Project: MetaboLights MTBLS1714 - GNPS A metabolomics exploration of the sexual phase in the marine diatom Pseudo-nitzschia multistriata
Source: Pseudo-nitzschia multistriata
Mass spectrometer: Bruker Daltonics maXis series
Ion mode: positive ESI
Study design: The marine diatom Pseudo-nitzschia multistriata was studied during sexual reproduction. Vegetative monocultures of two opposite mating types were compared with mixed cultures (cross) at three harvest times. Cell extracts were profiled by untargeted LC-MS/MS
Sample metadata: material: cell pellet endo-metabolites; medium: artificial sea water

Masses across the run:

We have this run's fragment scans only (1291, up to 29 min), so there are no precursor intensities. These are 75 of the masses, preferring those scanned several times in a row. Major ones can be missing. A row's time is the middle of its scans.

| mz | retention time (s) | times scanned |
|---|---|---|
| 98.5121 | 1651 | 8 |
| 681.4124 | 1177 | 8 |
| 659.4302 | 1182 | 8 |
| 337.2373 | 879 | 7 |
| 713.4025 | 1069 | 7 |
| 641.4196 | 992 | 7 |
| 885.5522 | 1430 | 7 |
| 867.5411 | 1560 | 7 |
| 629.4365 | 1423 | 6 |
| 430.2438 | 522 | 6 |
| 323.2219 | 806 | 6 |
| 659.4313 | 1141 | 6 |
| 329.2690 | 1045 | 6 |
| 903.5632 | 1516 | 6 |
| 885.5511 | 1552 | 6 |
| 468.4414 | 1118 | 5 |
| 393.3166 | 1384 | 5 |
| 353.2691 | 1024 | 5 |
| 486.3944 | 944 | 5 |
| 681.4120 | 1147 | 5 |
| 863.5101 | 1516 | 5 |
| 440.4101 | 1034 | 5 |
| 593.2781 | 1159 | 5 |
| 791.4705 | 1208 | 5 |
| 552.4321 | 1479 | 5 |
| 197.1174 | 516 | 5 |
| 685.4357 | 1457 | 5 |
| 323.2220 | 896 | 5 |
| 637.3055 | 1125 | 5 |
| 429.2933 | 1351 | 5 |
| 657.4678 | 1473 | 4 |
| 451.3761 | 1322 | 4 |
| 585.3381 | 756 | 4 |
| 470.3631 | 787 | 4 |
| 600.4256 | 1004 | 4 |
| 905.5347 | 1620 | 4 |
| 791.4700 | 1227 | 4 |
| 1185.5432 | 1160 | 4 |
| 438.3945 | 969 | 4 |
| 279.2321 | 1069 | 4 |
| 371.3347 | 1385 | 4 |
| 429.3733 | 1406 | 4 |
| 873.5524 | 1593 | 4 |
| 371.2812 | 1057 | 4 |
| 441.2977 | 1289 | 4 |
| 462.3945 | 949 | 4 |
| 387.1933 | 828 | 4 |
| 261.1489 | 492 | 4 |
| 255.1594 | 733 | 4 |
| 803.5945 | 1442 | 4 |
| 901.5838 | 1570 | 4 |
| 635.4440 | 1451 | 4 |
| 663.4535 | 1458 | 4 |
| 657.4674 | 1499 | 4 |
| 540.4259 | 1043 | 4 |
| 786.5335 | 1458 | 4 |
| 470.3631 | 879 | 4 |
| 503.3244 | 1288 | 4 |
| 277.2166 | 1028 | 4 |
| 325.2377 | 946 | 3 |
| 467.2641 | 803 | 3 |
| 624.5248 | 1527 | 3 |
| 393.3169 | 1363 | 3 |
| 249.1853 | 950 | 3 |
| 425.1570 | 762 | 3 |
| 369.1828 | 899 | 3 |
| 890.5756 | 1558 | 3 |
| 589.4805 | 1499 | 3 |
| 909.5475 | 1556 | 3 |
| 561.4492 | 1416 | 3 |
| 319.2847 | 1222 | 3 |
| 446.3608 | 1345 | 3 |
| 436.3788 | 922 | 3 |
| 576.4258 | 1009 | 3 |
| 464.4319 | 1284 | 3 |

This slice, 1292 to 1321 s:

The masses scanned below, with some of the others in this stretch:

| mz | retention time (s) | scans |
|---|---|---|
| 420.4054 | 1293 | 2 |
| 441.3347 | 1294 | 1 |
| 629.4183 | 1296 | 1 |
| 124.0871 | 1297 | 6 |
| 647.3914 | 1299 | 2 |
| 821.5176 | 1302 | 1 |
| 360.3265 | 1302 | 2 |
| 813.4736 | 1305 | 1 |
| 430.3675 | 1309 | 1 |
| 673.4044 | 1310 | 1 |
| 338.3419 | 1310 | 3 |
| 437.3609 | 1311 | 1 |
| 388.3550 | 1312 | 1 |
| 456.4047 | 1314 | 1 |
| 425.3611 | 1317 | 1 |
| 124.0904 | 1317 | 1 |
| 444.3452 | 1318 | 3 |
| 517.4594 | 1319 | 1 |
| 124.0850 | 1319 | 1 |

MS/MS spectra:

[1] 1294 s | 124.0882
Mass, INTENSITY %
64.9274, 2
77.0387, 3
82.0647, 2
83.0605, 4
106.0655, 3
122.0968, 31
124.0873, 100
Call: Small ions: 83.0605 C4H7N2+, 82.0647 C5H8N+, 77.0387 C6H5+. No confident formula. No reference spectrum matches.

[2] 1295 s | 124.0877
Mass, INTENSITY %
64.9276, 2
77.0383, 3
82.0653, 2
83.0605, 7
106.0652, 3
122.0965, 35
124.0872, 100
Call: Best ion formula, uncertain: C6H10N3+.

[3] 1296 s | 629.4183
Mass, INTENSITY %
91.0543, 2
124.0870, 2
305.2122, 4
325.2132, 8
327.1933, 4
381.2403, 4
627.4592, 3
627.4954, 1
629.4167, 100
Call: Small ions: 124.0870 C6H10N3+, 91.0543 C7H7+. No confident formula. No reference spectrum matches.

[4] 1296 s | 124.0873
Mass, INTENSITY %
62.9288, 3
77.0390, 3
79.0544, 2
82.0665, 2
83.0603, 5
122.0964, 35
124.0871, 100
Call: Best ion formula, uncertain: C6H10N3+.

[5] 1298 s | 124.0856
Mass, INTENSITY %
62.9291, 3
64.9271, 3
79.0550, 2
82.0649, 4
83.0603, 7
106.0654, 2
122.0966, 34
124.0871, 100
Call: Small ions: 83.0603 C4H7N2+, 82.0649 C5H8N+. No confident formula. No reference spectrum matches.

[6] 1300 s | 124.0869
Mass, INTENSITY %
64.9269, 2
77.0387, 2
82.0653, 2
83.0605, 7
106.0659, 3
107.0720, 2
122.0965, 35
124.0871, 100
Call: Best ion formula, uncertain: C6H10N3+.

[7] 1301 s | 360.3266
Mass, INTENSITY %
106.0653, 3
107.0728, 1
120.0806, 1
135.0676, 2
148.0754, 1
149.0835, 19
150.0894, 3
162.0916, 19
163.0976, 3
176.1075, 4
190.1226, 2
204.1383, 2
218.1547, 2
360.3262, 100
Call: Best ion formula, uncertain: C24H42NO+. Confidence 0.66.
Peak assignments:
- 106.0653 C7H8N+
- 120.0806 C8H10N+
- 135.0676 C8H9NO+•
- 148.0754 C9H10NO+
- 149.0835 C9H11NO+•
- 162.0916 C10H12NO+
- 176.1075 C11H14NO+
- 190.1226 C12H16NO+
- 204.1383 C13H18NO+
- 218.1547 C14H20NO+
- 360.3262 C24H42NO+ precursor

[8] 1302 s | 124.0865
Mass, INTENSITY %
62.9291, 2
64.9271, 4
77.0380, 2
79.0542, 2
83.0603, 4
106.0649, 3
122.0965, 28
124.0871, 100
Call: Best ion formula, uncertain: C6H10N3+. A better scan would help confirm this.

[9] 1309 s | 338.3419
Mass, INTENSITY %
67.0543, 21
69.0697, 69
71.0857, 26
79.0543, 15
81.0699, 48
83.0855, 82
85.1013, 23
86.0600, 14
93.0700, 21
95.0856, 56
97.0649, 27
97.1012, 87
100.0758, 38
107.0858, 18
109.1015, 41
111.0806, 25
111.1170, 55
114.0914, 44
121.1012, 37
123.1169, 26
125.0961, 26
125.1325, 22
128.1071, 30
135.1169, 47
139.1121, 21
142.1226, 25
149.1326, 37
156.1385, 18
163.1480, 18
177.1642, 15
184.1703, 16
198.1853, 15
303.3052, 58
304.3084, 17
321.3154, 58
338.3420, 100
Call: C22H43NO, seen as [M+H]+: FA 22:1 amide. Compound class: fatty acid amide.
Peak assignments:
- 67.0543 C5H7+
- 69.0697 C5H9+
- 71.0857 C5H11+
- 81.0699 C6H9+
- 83.0855 C6H11+
- 85.1013 C6H13+
- 86.0600 C4H8NO+
- 93.0700 C7H9+
- 95.0856 C7H11+
- 97.0649 C6H9O+
- 97.1012 C7H13+
- 100.0758 C5H10NO+
- 107.0858 C8H11+
- 109.1015 C8H13+
- 111.0806 C7H11O+
- 111.1170 C8H15+
- 114.0914 C6H12NO+
- 121.1012 C9H13+
- 123.1169 C9H15+
- 125.0961 C8H13O+
- 125.1325 C9H17+
- 128.1071 C7H14NO+
- 135.1169 C10H15+
- 139.1121 C9H15O+
- 142.1226 C8H16NO+
- 149.1326 C11H17+
- 156.1385 C9H18NO+
- 163.1480 C12H19+
- 177.1642 C13H21+
- 184.1703 C11H22NO+
- 198.1853 C12H24NO+
- 303.3052 C22H39+
- 321.3154 C22H41O+
- 338.3420 C22H44NO+ precursor

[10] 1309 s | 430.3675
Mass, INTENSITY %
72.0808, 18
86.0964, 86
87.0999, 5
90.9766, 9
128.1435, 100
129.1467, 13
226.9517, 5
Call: Best ion formula, uncertain: C28H48NO2+. Confidence 0.62.
Peak assignments:
- 72.0808 C4H10N+
- 86.0964 C5H12N+
- 128.1435 C8H18N+

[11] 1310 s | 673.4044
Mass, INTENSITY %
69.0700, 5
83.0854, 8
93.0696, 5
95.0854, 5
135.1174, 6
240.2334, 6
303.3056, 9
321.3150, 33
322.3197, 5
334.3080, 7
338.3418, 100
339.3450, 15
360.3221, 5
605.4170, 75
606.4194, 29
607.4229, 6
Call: Small ions: 135.1174 C10H15+, 95.0854 C7H11+, 83.0854 C6H11+, 69.0700 C5H9+. No confident formula. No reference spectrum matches.

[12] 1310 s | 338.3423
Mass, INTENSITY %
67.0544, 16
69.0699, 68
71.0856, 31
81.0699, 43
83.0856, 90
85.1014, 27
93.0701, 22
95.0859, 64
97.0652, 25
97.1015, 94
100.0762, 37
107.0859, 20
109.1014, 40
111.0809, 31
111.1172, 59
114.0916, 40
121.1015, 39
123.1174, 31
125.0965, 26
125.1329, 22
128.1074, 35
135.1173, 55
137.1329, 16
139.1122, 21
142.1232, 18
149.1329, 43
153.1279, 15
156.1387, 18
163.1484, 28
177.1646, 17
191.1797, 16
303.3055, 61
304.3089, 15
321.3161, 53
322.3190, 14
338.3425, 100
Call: Composition C22H44NO+; not identified further. Confidence 1.00. Class: Fatty Acyls.
Peak assignments:
- 67.0544 C5H7+
- 69.0699 C5H9+
- 71.0856 C5H11+
- 81.0699 C6H9+
- 83.0856 C6H11+
- 85.1014 C6H13+
- 93.0701 C7H9+
- 95.0859 C7H11+
- 97.0652 C6H9O+
- 97.1015 C7H13+
- 100.0762 C5H10NO+
- 107.0859 C8H11+
- 109.1014 C8H13+
- 111.0809 C7H11O+
- 111.1172 C8H15+
- 114.0916 C6H12NO+
- 121.1015 C9H13+
- 123.1174 C9H15+
- 125.0965 C8H13O+
- 125.1329 C9H17+
- 128.1074 C7H14NO+
- 135.1173 C10H15+
- 137.1329 C10H17+
- 139.1122 C9H15O+
- 142.1232 C8H16NO+
- 149.1329 C11H17+
- 153.1279 C10H17O+
- 156.1387 C9H18NO+
- 163.1484 C12H19+
- 177.1646 C13H21+
- 303.3055 C22H39+
- 321.3161 C22H41O+
- 338.3425 C22H44NO+ precursor

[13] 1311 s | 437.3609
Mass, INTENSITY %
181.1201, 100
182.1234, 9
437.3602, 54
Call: Likely formula C25H50O4 ([M+Na]+, ion C25H50NaO4+). Confidence 0.76.
Peak assignments:
- 181.1201 C9H18NaO2+
- 437.3602 C25H50NaO4+ precursor

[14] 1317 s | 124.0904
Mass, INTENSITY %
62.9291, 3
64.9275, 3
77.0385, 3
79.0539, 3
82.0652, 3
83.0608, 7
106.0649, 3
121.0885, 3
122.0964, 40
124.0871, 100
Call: No confident formula. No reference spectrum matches.

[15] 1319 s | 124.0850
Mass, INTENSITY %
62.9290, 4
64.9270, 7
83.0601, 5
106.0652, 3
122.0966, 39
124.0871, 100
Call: Small ions: 83.0601 C4H7N2+. No confident formula. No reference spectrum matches.

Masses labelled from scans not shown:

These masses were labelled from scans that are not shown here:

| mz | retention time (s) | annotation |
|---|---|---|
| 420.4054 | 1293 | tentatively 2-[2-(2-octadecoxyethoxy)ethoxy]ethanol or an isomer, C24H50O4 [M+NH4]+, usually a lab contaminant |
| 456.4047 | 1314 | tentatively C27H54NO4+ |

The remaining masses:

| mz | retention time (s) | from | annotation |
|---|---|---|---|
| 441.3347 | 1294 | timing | probably [M+K]+ of the molecule that gives 420.4054 (tentatively 2-[2-(2-octadecoxyethoxy)ethoxy]ethanol or an isomer), usually a lab contaminant |
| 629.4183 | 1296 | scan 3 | not assigned |
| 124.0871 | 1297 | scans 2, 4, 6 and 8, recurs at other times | tentatively C6H10N3+ (perhaps background, or a peak's tail) |
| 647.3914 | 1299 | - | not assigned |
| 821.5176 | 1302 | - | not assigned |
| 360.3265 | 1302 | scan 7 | tentatively C24H42NO+ |
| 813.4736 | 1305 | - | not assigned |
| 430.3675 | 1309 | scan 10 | tentatively C28H48NO2+ |
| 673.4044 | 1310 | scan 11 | not assigned |
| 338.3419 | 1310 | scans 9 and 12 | putatively FA 22:1 amide, C22H43NO [M+H]+, usually a lab contaminant |
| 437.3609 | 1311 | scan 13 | probably C25H50O4 [M+Na]+ |
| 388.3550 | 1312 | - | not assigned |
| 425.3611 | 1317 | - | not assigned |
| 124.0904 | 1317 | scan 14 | not assigned |
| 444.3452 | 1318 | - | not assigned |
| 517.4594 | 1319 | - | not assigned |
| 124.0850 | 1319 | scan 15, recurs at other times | not assigned (perhaps background, or a peak's tail) |

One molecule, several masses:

- At 1293 s, 2 masses probably come from one molecule, tentatively 2-[2-(2-octadecoxyethoxy)ethoxy]ethanol or an isomer (C24H50O4), usually a lab contaminant: 420.4054 [M+NH4]+ and 441.3347 [M+K]+.